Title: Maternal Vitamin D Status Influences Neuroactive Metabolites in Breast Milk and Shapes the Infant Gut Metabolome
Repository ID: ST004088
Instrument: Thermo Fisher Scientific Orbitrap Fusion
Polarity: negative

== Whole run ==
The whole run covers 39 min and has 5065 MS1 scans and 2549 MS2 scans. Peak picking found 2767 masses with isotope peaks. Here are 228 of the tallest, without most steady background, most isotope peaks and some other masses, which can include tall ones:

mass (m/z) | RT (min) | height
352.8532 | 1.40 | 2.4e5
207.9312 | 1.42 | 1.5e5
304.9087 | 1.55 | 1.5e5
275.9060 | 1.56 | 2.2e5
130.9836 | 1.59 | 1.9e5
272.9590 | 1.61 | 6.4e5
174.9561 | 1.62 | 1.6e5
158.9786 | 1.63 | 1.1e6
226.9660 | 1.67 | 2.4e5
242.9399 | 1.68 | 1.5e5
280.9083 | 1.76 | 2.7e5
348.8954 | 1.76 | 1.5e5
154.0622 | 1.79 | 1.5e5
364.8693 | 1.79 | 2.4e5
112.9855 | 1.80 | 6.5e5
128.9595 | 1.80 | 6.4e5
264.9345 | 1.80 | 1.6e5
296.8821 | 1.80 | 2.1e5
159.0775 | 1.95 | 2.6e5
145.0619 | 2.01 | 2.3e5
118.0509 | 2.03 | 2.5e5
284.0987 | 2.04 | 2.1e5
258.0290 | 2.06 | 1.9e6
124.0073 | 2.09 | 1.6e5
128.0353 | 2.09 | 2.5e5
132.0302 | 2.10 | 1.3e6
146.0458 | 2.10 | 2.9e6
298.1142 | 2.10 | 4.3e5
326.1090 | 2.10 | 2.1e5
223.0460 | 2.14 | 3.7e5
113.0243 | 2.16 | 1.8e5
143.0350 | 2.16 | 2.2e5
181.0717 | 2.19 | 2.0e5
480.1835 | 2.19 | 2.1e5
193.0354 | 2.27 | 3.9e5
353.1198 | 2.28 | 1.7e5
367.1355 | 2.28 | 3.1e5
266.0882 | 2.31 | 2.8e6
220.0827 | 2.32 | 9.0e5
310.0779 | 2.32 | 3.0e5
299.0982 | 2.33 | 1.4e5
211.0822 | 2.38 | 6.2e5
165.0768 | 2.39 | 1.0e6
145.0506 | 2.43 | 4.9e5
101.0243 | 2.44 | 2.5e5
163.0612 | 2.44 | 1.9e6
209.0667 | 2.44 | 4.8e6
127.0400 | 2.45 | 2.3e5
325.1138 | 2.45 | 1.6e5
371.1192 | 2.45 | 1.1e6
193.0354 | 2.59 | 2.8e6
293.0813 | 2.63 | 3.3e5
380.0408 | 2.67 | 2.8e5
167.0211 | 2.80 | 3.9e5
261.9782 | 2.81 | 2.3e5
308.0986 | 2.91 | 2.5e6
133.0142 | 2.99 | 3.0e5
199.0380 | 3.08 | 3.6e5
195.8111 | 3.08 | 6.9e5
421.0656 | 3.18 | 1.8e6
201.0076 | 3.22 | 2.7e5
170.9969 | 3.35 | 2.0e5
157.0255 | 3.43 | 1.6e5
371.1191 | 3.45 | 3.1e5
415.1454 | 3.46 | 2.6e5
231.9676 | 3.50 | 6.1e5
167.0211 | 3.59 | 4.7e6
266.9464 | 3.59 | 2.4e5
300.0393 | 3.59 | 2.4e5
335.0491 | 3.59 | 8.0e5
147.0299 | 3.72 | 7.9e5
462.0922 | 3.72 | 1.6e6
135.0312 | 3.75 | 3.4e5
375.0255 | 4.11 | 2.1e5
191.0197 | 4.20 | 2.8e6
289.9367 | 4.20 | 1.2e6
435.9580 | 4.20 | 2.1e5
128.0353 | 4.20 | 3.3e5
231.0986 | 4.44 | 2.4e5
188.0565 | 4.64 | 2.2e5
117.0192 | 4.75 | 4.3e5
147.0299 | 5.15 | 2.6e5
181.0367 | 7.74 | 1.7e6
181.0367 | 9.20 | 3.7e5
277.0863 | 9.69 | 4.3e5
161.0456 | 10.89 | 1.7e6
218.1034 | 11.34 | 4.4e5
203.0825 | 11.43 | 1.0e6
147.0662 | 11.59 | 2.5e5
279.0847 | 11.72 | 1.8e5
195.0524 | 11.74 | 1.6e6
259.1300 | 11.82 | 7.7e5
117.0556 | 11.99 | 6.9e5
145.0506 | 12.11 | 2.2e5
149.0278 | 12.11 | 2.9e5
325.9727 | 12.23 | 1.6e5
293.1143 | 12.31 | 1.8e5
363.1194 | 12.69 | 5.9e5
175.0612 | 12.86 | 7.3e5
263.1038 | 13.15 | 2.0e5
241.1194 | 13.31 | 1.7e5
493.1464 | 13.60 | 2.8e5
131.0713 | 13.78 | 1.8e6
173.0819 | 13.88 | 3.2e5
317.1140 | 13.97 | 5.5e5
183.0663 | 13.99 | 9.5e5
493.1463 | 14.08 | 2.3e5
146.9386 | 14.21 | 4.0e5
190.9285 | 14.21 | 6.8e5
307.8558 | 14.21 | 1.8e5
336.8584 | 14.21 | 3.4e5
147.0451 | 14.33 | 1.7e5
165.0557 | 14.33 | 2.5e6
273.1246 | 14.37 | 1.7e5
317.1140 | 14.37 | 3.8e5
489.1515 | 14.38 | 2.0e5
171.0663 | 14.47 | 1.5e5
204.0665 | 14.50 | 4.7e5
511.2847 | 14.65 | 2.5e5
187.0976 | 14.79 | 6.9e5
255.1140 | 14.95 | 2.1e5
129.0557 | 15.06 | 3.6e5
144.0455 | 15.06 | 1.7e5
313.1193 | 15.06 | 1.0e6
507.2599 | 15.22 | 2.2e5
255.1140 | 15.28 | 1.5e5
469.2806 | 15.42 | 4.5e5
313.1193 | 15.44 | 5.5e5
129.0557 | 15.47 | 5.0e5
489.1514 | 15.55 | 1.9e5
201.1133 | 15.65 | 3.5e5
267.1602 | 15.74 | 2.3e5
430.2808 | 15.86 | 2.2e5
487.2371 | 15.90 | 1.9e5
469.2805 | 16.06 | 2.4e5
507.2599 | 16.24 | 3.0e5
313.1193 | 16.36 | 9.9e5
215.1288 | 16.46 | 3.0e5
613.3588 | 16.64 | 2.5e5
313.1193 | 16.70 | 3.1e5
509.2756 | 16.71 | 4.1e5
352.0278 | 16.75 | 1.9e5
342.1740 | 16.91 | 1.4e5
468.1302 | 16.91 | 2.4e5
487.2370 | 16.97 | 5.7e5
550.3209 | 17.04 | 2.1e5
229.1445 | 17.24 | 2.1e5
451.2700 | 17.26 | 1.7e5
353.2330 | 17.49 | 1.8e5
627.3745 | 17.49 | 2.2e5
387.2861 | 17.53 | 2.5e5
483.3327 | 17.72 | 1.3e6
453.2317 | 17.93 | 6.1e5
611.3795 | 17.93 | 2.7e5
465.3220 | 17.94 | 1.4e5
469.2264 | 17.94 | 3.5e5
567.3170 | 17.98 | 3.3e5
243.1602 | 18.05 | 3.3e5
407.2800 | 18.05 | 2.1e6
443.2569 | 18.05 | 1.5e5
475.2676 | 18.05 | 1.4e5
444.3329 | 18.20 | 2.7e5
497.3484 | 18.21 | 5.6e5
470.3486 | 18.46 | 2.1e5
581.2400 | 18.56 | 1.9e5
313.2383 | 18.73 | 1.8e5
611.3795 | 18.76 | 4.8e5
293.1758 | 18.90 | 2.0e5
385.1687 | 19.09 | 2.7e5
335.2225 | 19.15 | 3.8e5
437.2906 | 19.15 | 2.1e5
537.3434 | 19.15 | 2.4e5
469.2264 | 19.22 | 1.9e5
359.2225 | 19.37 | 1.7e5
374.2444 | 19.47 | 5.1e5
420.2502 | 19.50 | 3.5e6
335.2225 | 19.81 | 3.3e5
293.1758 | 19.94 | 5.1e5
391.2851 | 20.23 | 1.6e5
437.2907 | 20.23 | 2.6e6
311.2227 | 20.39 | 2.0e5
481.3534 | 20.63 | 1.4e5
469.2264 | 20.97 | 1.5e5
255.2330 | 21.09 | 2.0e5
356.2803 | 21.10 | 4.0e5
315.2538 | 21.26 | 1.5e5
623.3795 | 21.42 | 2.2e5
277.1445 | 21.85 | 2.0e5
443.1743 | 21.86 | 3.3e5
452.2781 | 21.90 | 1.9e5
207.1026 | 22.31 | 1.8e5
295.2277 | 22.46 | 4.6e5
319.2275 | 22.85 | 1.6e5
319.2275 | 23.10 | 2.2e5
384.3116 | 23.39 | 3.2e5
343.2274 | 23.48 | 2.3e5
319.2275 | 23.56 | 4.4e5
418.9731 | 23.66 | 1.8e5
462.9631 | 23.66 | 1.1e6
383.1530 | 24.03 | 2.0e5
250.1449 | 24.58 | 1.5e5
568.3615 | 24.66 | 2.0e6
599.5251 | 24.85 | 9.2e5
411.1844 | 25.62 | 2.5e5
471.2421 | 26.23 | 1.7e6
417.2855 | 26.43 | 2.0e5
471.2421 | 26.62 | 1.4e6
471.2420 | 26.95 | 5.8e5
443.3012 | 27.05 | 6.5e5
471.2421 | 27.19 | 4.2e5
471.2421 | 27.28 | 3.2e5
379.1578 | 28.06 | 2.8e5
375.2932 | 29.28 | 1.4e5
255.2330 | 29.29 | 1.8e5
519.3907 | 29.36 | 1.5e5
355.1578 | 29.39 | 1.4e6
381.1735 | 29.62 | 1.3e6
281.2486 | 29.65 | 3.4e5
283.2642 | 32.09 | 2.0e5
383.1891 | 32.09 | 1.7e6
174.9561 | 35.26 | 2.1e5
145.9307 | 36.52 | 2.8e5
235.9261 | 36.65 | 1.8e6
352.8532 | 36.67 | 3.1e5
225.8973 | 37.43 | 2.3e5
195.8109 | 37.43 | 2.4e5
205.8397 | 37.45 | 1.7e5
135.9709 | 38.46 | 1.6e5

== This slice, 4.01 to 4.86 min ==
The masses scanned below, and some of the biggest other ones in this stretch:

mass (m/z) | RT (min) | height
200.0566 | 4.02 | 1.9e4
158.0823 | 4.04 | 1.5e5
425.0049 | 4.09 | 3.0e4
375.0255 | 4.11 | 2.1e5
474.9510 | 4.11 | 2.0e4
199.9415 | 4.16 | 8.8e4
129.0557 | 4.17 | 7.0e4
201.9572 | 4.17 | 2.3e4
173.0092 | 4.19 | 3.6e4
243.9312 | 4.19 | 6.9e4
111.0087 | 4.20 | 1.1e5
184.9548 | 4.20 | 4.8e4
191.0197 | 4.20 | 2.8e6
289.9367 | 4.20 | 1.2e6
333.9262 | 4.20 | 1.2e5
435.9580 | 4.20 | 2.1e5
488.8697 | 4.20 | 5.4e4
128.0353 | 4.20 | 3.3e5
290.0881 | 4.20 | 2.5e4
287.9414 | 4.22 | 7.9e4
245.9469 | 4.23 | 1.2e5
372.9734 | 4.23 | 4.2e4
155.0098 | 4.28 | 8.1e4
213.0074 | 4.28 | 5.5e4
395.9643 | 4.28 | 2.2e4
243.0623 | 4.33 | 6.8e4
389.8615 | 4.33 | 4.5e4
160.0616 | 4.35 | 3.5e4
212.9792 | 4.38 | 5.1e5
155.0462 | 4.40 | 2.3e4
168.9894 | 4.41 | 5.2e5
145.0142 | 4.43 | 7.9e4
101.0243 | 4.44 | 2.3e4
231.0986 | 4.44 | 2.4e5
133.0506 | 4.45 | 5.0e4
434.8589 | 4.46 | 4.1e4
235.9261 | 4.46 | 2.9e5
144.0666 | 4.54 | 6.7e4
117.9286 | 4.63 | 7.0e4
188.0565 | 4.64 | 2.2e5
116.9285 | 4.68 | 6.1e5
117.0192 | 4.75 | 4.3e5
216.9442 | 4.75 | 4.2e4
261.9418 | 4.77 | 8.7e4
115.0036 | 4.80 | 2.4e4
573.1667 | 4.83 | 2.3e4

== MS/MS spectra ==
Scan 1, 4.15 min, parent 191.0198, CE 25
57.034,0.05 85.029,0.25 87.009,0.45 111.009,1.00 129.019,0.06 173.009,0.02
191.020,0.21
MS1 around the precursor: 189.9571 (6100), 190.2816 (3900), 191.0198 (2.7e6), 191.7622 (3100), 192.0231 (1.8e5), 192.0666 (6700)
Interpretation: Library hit: Citric acid; C6H8O7; [M-H]-; O=C(O)CC(O)(CC(=O)O)C(=O)O.
Fragment ions: 57.034 C3H5O-; 85.029 C4H5O2-; 87.009 C3H3O3-; 111.009 C5H3O3- (loss of CH4O4); 129.019 C5H5O4- (loss of CH2O3); 173.009 C6H5O6- (loss of H2O); 191.020 C6H7O7- precursor

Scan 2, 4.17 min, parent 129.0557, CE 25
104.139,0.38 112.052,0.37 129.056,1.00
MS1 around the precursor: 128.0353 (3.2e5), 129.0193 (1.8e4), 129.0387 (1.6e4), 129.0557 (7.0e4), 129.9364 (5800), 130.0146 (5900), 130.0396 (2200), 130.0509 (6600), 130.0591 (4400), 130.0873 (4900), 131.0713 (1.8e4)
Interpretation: Composition C6H9O3-; not identified further. This scan alone may not settle the call.

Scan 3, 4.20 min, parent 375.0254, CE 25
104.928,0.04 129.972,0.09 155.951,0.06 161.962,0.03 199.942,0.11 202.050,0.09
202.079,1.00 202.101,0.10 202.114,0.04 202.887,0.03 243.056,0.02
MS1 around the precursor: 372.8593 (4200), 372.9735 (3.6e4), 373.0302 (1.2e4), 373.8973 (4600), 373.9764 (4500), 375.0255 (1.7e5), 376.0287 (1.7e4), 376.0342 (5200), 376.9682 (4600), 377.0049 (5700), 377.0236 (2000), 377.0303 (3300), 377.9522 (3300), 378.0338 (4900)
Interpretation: Likely copper adduct ion: CuC13H16N2O7-. Estimated probability 0.50.

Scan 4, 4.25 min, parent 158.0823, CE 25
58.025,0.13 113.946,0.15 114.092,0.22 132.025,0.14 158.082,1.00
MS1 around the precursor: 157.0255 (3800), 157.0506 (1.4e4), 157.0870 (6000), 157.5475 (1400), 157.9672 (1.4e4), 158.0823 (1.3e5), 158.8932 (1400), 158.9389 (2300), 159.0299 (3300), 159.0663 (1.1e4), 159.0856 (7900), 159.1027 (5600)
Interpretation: Likely formula C7H13NO3 ([M-H]-, ion C7H12NO3-).

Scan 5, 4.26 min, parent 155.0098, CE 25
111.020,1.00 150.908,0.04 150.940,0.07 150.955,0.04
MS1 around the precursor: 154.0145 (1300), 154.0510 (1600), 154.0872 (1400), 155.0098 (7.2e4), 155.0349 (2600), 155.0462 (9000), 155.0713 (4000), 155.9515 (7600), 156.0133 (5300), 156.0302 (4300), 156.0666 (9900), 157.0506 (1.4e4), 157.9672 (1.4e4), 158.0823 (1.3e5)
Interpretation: Likely formula C5H4N2O4 ([M-H]-, ion C5H3N2O4-). Estimated probability 0.98.
Structure candidates for C5H4N2O4 [M-H]-, most likely first: Orotic acid, O=C(O)c1cc(O)nc(O)n1, p=0.36; 1H-pyrazole-3,5-dicarboxylic acid, O=C(O)c1cc(C(=O)O)[nH]n1, p=0.03; 2,4-dihydroxypyrimidine-5-carboxylic acid, O=C(O)c1c[nH]c(=O)[nH]c1=O, p=0.03; none of these, p=0.58
Fragment ions: 111.020 C4H3N2O2- (loss of CO2)

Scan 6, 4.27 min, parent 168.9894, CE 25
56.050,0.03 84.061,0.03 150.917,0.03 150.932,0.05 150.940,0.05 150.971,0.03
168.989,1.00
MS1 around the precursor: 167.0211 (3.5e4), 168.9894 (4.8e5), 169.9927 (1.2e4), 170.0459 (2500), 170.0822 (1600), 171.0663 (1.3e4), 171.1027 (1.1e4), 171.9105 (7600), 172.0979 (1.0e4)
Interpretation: Reads as inorganic or metal-containing ion. Estimated probability 0.65.

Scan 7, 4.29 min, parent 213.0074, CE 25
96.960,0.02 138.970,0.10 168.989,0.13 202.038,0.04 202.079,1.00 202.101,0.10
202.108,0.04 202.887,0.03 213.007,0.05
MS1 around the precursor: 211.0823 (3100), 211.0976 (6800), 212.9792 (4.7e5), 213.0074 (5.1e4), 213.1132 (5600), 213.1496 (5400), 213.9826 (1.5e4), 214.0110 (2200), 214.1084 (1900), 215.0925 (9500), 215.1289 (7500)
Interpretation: Likely formula C5H10O7S ([M-H]-, ion C5H9O7S-). Some main peaks are unassigned, so the spectrum may be mixed. The spectrum may be mixed.

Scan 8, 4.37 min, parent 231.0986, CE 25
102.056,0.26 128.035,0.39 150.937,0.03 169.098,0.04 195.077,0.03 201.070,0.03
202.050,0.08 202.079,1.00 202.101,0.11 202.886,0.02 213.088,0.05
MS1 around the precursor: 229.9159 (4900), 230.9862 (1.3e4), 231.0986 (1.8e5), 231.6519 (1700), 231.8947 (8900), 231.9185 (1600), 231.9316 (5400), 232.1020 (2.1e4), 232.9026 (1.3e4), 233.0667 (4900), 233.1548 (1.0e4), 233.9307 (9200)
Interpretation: Composition C9H15N2O5-; not identified further. Some main peaks are unassigned, so the spectrum may be mixed.

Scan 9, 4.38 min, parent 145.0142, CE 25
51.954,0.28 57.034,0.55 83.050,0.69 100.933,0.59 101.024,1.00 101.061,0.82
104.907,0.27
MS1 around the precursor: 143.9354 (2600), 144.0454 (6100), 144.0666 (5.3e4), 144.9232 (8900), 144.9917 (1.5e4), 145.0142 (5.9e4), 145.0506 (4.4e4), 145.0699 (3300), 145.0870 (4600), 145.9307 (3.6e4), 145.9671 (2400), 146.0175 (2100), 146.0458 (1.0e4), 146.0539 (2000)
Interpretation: Ion formula probably C5H5O5-. This spectrum alone may not be enough to confirm it. The spectrum may be mixed.

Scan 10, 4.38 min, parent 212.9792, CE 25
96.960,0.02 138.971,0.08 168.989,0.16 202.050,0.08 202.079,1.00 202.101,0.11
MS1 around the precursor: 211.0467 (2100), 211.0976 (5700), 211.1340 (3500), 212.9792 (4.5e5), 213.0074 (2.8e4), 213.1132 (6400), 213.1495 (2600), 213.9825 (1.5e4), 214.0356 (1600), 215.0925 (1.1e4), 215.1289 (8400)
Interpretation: Composition C4F7O2-; not identified further. Some main peaks are unassigned, so the spectrum may be mixed.

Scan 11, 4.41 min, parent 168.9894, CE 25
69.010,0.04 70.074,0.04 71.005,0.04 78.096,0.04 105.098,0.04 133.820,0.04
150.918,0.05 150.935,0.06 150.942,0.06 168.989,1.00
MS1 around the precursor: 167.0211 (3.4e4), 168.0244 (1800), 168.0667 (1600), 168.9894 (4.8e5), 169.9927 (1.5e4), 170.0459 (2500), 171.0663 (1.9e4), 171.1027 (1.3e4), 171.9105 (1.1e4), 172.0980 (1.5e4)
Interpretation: Reads as inorganic or metal-containing ion. This scan alone may not settle the call. Estimated probability 0.78.

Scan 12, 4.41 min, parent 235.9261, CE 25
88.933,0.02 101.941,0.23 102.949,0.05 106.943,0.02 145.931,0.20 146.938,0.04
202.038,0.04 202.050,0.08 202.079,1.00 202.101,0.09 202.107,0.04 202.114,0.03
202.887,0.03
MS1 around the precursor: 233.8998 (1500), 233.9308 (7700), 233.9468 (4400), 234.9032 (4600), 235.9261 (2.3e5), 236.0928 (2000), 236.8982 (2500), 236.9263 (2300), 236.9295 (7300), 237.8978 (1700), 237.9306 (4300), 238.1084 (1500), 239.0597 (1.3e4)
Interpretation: Reads as inorganic or metal-containing ion. Estimated probability 0.80.

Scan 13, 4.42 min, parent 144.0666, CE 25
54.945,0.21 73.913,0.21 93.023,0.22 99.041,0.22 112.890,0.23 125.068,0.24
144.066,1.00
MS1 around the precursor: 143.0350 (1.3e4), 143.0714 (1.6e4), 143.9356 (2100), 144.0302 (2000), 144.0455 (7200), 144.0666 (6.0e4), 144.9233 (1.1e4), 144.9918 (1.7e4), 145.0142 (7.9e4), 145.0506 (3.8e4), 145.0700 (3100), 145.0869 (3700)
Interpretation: Ion formula probably C6H10NO3-.

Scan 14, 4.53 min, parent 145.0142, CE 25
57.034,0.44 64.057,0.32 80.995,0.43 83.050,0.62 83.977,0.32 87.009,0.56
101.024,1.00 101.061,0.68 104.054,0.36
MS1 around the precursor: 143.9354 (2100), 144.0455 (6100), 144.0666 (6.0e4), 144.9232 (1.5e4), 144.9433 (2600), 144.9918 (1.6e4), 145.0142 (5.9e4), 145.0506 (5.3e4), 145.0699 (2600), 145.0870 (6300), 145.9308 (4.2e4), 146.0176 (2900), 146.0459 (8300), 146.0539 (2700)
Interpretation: Tentatively Alpha-ketoglutaric acid, O=C(O)CCC(=O)C(=O)O (C5H6O5, [M-H]-). The spectrum may be mixed.

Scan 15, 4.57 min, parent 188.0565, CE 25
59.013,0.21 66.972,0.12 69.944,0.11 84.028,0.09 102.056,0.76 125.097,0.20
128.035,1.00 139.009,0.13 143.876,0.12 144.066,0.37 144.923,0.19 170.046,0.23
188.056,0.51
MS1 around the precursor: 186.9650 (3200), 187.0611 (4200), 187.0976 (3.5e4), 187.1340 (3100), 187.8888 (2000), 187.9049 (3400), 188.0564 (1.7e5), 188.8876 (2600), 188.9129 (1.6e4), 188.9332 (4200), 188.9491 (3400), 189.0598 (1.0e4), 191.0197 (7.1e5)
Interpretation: Composition C7H10NO5-; not identified further. Estimated probability 1.00.
Fragment ions: 59.013 C2H3O2-; 102.056 C4H8NO2- (loss of C3H2O3); 128.035 C5H6NO3- (loss of C2H4O2); 144.066 C6H10NO3- (loss of CO2); 170.046 C7H8NO4- (loss of H2O); 188.056 C7H10NO5- precursor

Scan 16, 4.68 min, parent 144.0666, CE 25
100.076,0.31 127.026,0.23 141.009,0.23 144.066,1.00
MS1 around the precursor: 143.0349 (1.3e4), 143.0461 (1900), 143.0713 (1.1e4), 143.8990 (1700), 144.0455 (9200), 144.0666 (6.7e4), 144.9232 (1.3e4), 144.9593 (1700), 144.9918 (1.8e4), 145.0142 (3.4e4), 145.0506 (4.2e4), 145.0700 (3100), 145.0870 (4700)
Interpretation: Likely formula C6H11NO3 ([M-H]-, ion C6H10NO3-).

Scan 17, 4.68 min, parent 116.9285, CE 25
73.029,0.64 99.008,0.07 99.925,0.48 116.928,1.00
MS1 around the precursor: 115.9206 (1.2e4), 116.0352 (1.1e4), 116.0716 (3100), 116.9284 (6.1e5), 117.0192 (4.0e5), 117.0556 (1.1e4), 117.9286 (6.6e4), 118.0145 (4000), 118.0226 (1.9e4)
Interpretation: No formula scored well. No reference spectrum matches.

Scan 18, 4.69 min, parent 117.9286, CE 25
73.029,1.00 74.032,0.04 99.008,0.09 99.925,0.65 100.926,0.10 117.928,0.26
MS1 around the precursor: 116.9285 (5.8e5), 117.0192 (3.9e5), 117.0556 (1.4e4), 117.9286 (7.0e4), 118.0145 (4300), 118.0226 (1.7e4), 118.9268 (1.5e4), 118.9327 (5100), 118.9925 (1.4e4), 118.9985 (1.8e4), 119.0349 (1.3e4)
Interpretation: No formula scored well. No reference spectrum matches.

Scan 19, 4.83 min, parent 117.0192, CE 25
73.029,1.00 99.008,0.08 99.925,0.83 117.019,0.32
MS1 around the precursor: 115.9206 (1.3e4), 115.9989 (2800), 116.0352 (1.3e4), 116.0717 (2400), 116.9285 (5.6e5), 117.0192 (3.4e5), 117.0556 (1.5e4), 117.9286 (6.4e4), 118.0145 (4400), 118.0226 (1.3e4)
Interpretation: Likely formula C4H6O4 ([M-H]-, ion C4H5O4-). Estimated probability 0.99.
Structure candidates for C4H6O4 [M-H]-, most likely first: Succinic acid, O=C(O)CCC(=O)O, p=0.38; none of these, p=0.62
Fragment ions: 73.029 C3H5O2- (loss of CO2); 99.008 C4H3O3- (loss of H2O); 117.019 C4H5O4- precursor

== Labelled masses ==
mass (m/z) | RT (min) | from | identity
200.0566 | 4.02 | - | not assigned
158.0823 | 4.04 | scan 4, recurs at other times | probably C7H13NO3 [M-H]- (perhaps background, or a peak's tail)
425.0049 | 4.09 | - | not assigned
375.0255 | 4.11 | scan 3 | probably a copper adduct ion
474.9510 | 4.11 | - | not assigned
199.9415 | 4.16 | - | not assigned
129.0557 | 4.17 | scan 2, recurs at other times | probably C6H9O3- (perhaps background, or a peak's tail)
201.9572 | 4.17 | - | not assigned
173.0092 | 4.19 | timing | probably [M-H-H2O]- of the molecule that gives 191.0197 (putatively Citric acid)
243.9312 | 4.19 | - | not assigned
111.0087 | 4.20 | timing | probably an in-source fragment of the molecule that gives 191.0197 (putatively Citric acid)
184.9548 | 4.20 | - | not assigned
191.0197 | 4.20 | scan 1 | putatively Citric acid, C6H8O7 [M-H]-
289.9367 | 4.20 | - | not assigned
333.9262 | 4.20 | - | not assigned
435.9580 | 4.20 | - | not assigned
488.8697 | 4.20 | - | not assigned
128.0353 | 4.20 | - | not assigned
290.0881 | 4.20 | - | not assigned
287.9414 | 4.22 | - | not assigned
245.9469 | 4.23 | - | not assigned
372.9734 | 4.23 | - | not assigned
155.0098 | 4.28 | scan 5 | probably C5H4N2O4 [M-H]-
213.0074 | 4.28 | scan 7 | probably C5H10O7S [M-H]- (the spectrum may be mixed)
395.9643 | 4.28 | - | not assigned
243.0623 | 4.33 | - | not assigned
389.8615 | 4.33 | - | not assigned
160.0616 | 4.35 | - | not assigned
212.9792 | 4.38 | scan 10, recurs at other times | probably C4F7O2- (the spectrum may be mixed) (perhaps background, or a peak's tail)
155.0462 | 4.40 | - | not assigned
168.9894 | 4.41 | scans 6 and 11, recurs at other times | probably an inorganic or metal-containing ion (perhaps background, or a peak's tail)
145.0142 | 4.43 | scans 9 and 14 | tentatively Alpha-ketoglutaric acid, C5H6O5 [M-H]- (the spectrum may be mixed)
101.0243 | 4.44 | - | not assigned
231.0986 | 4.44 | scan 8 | probably C9H15N2O5- (the spectrum may be mixed)
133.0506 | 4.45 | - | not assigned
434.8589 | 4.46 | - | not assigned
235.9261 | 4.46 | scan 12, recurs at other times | probably an inorganic or metal-containing ion (perhaps background, or a peak's tail)
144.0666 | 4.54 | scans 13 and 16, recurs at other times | probably C6H11NO3 [M-H]- (perhaps background, or a peak's tail)
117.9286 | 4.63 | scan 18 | not assigned
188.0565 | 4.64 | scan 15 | C7H10NO5-
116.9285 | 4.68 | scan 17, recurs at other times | not assigned (perhaps background, or a peak's tail)
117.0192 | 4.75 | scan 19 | probably C4H6O4 [M-H]-
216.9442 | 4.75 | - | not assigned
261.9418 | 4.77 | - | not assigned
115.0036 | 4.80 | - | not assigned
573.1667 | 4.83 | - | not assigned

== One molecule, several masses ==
- At 4.20 min, 3 masses probably come from one molecule, putatively Citric acid (C6H8O7): 191.0197 [M-H]-, 173.0092 [M-H-H2O]- and 111.0087 fragment.